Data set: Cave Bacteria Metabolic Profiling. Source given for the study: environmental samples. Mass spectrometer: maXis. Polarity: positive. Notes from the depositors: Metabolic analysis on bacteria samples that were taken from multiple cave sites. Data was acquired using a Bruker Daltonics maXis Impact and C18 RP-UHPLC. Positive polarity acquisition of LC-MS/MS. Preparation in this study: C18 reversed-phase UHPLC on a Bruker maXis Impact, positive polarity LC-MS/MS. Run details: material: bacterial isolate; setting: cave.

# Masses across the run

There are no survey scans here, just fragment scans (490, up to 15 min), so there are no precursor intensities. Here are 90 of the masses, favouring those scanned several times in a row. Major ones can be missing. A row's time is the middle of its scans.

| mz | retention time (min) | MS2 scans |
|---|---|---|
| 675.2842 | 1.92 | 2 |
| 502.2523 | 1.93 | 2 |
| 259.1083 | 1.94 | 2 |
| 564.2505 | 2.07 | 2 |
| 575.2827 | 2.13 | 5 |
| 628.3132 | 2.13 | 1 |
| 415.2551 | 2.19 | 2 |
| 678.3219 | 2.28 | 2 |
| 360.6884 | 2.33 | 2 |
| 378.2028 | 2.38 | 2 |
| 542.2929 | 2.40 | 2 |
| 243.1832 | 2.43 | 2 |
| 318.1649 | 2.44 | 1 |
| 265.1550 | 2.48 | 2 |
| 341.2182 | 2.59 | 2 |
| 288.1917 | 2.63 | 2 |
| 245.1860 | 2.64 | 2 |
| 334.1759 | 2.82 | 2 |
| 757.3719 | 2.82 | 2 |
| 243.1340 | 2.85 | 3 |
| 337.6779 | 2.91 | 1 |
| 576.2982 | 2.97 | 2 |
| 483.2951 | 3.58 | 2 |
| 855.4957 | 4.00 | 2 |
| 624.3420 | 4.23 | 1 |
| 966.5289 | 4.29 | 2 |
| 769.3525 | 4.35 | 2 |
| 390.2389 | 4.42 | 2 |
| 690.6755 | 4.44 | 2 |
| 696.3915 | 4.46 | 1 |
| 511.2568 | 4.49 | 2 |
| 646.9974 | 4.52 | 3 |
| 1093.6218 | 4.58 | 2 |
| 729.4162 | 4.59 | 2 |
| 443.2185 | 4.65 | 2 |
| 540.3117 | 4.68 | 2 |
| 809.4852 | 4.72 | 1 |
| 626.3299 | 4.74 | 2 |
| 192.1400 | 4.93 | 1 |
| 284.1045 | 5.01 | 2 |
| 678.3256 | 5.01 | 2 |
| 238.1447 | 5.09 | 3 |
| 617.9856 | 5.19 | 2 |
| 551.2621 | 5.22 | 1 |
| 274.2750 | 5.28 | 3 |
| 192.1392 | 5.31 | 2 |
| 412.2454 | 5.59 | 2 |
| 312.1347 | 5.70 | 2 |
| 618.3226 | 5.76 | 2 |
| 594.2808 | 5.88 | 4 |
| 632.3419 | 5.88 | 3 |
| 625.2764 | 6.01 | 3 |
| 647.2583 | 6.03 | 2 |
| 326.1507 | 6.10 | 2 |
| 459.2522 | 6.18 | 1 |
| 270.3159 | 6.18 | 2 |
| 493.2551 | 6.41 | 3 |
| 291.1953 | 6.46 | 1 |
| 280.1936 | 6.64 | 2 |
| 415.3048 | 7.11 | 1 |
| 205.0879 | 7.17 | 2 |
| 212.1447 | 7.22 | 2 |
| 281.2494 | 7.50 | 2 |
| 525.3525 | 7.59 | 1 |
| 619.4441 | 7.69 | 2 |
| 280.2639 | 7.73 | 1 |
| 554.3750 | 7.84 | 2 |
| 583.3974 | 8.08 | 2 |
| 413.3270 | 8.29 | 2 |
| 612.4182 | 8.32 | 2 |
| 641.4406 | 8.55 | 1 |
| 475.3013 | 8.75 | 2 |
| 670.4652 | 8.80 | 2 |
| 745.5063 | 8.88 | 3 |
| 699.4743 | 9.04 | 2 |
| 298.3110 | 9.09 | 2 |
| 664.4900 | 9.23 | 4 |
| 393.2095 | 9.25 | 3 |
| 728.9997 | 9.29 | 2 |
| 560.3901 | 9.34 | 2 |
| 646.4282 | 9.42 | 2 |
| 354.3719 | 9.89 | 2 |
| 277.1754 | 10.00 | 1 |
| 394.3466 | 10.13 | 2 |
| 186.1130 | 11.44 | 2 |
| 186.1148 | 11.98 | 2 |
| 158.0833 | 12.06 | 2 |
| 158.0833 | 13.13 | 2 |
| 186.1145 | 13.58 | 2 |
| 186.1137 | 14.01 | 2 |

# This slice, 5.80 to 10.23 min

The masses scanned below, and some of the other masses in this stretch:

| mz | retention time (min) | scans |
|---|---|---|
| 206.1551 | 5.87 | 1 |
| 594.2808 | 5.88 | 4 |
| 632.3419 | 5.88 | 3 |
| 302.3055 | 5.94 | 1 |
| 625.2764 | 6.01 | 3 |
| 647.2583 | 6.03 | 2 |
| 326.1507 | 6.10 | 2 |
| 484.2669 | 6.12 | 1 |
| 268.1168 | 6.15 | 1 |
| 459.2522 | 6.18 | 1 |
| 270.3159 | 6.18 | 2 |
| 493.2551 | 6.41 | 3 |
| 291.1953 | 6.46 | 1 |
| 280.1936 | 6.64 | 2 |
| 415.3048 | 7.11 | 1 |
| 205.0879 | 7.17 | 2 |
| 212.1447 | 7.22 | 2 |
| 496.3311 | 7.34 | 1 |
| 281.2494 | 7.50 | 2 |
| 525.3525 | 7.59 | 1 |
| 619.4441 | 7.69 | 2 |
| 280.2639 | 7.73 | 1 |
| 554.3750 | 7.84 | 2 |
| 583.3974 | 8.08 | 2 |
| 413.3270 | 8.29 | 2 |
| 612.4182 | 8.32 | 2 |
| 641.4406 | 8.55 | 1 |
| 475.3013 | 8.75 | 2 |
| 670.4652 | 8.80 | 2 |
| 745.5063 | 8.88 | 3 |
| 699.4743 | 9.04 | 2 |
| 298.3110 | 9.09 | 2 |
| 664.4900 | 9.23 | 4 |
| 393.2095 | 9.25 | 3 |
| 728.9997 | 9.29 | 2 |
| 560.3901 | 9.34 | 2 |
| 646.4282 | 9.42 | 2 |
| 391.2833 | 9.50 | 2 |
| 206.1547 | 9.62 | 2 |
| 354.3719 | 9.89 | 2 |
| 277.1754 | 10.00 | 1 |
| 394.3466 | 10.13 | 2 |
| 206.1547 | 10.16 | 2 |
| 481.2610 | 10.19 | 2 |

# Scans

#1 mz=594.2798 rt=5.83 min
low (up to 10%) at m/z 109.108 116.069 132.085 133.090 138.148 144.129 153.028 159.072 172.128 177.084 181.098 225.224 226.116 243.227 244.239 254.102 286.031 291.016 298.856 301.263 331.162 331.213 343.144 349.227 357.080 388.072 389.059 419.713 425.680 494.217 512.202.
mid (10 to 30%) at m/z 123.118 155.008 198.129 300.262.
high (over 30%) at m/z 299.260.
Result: Small ions: 123.118 C9H15+, 116.069 C5H10NO2+. Formula: undetermined. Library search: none.

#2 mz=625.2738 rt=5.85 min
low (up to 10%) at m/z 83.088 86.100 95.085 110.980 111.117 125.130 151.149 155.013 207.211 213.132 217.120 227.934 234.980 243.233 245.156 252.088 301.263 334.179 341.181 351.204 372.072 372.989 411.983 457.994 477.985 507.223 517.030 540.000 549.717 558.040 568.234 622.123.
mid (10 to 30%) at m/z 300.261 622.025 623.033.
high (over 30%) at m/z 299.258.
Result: Likely formula C24H50O14P2 ([M+H]+, ion C24H51O14P2+). (p = 0.79).
Peak assignments: 95.085: C7H11+; 111.117: C8H15+; 151.149: C11H19+; 207.211: C15H27+; 243.233: C15H31O2+; 299.258: C18H35O3+
Structure candidates for C24H50O14P2 [M+H]+, most likely first: 9% CCC(C)CCCCCCCCCCC(=O)OCC(O)COP(=O)(O)OCC(O)COP(=O)(O)OCC(O)CO (in silico); 5% CC(C)CCCCCCCCCCCC(=O)OCC(O)COP(=O)(O)OCC(O)COP(=O)(O)OCC(O)CO (in silico); 4% CCCCCCCCCCCCCCC(=O)OCC(O)COP(=O)(O)OCC(O)COP(=O)(O)OCC(O)CO (in silico); 82% something else

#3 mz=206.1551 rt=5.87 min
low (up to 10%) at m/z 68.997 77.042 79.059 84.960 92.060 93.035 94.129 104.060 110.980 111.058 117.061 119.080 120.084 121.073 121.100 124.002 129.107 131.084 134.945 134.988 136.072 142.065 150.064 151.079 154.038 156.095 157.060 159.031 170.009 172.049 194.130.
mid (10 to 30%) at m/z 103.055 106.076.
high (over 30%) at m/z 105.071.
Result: Composition C13H20NO+; not identified further. A better scan would help confirm this. (p = 0.96).
Peak assignments: 93.035: C6H5O+; 103.055: C8H7+; 105.071: C8H9+

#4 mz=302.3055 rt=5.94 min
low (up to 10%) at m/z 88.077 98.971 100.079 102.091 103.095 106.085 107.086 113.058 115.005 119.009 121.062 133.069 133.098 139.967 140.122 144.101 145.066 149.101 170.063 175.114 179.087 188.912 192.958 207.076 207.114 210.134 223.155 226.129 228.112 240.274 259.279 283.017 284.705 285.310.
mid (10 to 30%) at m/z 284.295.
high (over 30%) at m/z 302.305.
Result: Ion formula probably C18H40NO2+.

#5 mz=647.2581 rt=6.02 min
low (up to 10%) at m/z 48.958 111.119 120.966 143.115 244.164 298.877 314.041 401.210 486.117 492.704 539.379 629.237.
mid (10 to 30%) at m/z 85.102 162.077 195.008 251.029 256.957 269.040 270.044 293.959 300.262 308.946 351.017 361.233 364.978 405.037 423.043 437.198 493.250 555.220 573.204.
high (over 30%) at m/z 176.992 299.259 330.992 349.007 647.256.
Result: Elutes with scan 2, and together they fit one molecule, C24H50O14P2, as [M+H]+ there and [M+Na]+ here. That would make the ion C24H50NaO14P2+.
Peak assignments: 85.102: C6H13+; 111.119: C8H15+; 176.992: C3H7NaO5P+; 299.259: C18H35O3+; 647.256: precursor

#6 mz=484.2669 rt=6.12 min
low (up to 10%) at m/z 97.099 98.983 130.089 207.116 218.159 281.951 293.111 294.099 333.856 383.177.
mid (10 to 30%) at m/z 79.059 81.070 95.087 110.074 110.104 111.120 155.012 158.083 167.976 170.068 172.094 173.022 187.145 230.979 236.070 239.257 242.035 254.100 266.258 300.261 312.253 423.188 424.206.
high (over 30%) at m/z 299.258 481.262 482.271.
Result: Ion formula probably C21H43NO9P+. A better scan would help confirm this.

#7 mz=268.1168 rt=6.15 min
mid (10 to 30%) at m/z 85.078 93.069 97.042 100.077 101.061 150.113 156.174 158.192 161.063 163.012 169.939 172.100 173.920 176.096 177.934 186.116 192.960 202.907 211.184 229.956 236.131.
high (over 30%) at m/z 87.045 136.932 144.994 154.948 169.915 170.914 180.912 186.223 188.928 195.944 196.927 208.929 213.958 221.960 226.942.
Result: Small ions: 87.045 C4H7O2+, 85.078 C4H9N2+. Formula: undetermined. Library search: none.

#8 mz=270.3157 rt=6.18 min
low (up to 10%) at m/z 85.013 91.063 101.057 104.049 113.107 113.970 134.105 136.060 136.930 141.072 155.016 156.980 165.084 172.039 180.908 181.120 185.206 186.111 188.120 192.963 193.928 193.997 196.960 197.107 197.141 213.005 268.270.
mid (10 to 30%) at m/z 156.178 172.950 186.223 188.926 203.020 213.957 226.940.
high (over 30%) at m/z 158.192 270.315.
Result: Ion formula probably C18H40N+.

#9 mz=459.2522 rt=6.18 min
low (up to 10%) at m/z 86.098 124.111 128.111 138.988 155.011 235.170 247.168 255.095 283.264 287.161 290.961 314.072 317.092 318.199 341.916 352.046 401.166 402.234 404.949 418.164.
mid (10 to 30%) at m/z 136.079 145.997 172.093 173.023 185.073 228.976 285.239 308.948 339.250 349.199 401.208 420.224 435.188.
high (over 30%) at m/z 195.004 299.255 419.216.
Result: Small ions: 86.098 C5H12N+. Formula: undetermined. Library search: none.

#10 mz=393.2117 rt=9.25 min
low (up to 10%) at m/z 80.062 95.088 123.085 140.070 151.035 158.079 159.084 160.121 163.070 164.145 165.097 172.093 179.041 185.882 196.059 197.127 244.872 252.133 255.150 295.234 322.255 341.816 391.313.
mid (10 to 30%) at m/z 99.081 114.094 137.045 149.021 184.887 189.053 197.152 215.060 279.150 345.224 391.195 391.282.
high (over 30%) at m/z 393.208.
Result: Neutral losses: H3PO4 to 295.234. Small ions: 164.145 C11H18N+. Formula: undetermined. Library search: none.

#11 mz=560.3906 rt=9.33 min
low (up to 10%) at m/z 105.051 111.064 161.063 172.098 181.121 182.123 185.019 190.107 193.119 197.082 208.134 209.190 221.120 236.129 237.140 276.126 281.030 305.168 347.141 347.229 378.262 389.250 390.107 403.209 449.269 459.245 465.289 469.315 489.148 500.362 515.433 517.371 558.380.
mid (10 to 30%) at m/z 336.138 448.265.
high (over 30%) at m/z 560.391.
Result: Ion formula probably C31H55NNaO6+. A better scan would help confirm this. (p = 0.69).
Peak assignments: 172.098: C8H14NO3+; 190.107: C8H16NO4+; 193.119: C10H18NaO2+; 197.082: C10H13O4+; 208.134: C12H18NO2+; 236.129: C13H18NO3+; 276.126: C15H18NO4+; 336.138: C15H23NNaO6+; 403.209: C21H32NaO6+; 448.265: C23H39NNaO6+; 560.391: precursor

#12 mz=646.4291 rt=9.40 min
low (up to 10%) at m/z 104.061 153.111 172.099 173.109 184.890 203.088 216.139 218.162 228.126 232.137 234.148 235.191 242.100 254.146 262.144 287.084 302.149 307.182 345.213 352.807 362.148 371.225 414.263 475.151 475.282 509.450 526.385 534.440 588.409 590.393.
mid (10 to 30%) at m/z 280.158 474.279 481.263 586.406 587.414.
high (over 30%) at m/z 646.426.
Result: Ion formula probably C35H61NNaO8+. A better scan would help confirm this. (p = 0.74).
Peak assignments: 172.099: C8H14NO3+; 216.139: C14H18NO+; 235.191: C12H27O4+; 280.158: C15H22NO4+; 414.263: C23H37NNaO4+; 474.279: C25H41NNaO6+; 586.406: C33H57NNaO6+ (loss of C2H4O2); 646.426: precursor

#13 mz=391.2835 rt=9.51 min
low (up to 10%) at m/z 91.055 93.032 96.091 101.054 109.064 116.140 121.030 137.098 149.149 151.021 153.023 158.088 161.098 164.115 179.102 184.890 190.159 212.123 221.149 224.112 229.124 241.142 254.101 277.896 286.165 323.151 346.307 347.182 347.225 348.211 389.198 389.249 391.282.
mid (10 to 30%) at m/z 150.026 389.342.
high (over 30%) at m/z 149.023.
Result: Likely formula C24H38O4 ([M+H]+, ion C24H39O4+). (p = 0.85). Class: Benzene and substituted derivatives.
Peak assignments: 91.055: C7H7+; 121.030: C7H5O2+; 149.023: C8H5O3+; 241.142: C13H21O4+; 391.282: precursor
Structure candidates for C24H38O4 [M+H]+, most likely first: 11% 2-O-octan-3-yl 1-O-octyl benzene-1,2-dicarboxylate, CCCCCCCCOC(=O)c1ccccc1C(=O)OC(CC)CCCCC; 5% Dioctyl Phthalate, CCCCCCCCOC(=O)c1ccccc1C(=O)OCCCCCCCC; 4% 2-hexadecoxycarbonylbenzoic acid, CCCCCCCCCCCCCCCCOC(=O)c1ccccc1C(=O)O; 3% 1-O-pentyl 2-O-undecyl benzene-1,2-dicarboxylate, CCCCCCCCCCCOC(=O)c1ccccc1C(=O)OCCCCC (in silico); 77% something else

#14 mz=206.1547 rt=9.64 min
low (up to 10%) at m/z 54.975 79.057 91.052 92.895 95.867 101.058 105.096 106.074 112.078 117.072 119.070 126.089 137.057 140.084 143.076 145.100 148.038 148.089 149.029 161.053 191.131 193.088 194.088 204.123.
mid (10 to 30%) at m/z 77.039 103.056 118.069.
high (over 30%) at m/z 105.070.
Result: Ion formula probably C13H20NO+. (p = 0.81).
Peak assignments: 77.039: C6H5+; 103.056: C8H7+; 105.070: C8H9+; 117.072: C9H9+ (loss of C4H11NO); 145.100: C11H13+ (loss of C2H7NO)

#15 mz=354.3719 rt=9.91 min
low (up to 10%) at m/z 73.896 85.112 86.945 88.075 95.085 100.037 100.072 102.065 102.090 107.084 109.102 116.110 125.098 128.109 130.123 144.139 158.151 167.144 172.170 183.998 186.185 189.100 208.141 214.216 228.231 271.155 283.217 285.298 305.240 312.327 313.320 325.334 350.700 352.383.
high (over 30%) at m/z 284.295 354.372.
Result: Likely formula C23H47NO ([M+H]+, ion C23H48NO+). (p = 0.93).
Peak assignments: 88.075: C4H10NO+; 102.090: C5H12NO+; 109.102: C8H13+; 130.123: C7H16NO+; 144.139: C8H18NO+; 167.144: C11H19O+; 186.185: C11H24NO+; 228.231: C14H30NO+; 284.295: C18H38NO+ (loss of C5H10); 312.327: C20H42NO+ (loss of C3H6); 354.372: precursor
Structure candidates for C23H47NO [M+H]+, most likely first: 23% amylamine-C18:0, CCCCCCCCCCCCCCCCCC(=O)NCCCCC; 13% N-(3-methylbutyl)octadecanamide, CCCCCCCCCCCCCCCCCC(=O)NCCC(C)C; 9% CCCCCCCCCCCCCCCCCC(=O)NCC(C)CC (in silico); 55% something else

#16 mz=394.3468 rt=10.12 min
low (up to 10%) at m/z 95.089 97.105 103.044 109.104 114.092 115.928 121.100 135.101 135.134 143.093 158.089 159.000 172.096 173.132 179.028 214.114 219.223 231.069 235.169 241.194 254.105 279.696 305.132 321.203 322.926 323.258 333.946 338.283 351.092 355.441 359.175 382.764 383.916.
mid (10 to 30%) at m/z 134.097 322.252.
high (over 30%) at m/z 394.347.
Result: [M+H]+ of C28H43N, probably DODPA, CC(C)(C)CC(C)(C)c1ccc(Nc2ccc(C(C)(C)CC(C)(C)C)cc2)cc1. (p = 0.80). Class: Benzene and substituted derivatives.
Peak assignments: 121.100: C9H13+; 134.097: C9H12N+; 173.132: C13H17+; 241.194: C18H25+; 322.252: C23H32N+ (loss of C5H12); 338.283: C24H36N+ (loss of C4H8); 394.347: precursor
Structure candidates for C28H43N [M+H]+, most likely first: 80% DODPA, CC(C)(C)CC(C)(C)c1ccc(Nc2ccc(C(C)(C)CC(C)(C)C)cc2)cc1; 20% something else

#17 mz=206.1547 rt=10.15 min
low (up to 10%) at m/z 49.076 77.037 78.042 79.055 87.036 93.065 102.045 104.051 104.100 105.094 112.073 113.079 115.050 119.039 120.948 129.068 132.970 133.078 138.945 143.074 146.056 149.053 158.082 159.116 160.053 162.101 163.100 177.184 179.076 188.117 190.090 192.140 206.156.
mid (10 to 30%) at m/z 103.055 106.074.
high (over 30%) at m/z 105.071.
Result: Ion formula probably C13H20NO+. (p = 0.66).
Peak assignments: 77.037: C6H5+; 79.055: C6H7+; 103.055: C8H7+; 104.051: C7H6N+; 105.071: C8H9+; 129.068: C10H9+; 159.116: C12H15+ (loss of CH5NO); 192.140: C12H18NO+ (loss of CH2); 206.156: precursor

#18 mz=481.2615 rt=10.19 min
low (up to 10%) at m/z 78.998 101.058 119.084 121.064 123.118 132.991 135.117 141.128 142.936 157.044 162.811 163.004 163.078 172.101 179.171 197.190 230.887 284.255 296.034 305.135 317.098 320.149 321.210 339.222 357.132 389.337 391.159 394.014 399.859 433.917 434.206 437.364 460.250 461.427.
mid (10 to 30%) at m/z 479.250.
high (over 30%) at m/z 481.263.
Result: Small ions: 135.117 C10H15+, 123.118 C9H15+. Formula: undetermined. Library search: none.

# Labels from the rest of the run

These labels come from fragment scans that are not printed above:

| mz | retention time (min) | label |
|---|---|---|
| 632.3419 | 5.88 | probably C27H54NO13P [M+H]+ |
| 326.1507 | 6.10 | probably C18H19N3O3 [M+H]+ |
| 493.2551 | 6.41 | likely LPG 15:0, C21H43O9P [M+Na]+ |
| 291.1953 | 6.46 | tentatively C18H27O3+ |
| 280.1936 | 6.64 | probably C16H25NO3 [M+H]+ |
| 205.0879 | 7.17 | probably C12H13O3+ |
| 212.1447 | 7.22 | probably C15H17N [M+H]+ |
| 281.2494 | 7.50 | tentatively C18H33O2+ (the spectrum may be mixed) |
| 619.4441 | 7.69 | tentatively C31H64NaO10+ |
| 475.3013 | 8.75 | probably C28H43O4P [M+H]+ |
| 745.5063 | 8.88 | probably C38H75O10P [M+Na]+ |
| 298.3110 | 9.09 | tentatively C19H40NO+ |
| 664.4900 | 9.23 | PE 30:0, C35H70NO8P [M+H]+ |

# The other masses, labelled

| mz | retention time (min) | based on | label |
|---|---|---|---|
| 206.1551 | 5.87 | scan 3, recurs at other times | probably C13H20NO+ (perhaps background, or a peak's tail) |
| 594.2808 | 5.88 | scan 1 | unknown |
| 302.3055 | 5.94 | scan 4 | tentatively C18H40NO2+ |
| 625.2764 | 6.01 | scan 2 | probably C24H50O14P2 [M+H]+ |
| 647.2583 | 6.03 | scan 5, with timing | probably [M+Na]+ of the molecule that gives 625.2764 (C24H50O14P2) |
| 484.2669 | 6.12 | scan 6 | tentatively C21H43NO9P+ |
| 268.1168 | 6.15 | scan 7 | unknown |
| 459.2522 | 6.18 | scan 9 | unknown |
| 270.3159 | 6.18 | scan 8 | tentatively C18H40N+ |
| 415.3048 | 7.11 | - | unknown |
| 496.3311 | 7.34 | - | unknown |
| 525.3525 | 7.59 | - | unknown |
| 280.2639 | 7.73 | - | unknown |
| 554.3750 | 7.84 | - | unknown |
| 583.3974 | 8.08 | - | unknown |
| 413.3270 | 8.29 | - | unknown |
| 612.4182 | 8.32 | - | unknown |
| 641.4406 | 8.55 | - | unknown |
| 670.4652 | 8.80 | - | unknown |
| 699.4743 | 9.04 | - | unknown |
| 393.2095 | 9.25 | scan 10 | unknown |
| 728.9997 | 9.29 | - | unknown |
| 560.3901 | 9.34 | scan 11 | tentatively C31H55NNaO6+ |
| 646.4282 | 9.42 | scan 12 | tentatively C35H61NNaO8+ |
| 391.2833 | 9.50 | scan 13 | probably C24H38O4 [M+H]+ |
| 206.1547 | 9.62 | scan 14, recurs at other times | tentatively C13H20NO+ (perhaps background, or a peak's tail) |
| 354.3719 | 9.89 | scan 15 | probably C23H47NO [M+H]+ |
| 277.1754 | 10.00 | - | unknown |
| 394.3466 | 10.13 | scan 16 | likely DODPA, C28H43N [M+H]+, usually a lab contaminant |
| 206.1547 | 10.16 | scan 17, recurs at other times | tentatively C13H20NO+ (perhaps background, or a peak's tail) |
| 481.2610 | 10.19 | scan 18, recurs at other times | unknown (perhaps background, or a peak's tail) |

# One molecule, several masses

- At 6.01 min, 2 masses probably come from one molecule, C24H50O14P2: 625.2764 [M+H]+ and 647.2583 [M+Na]+.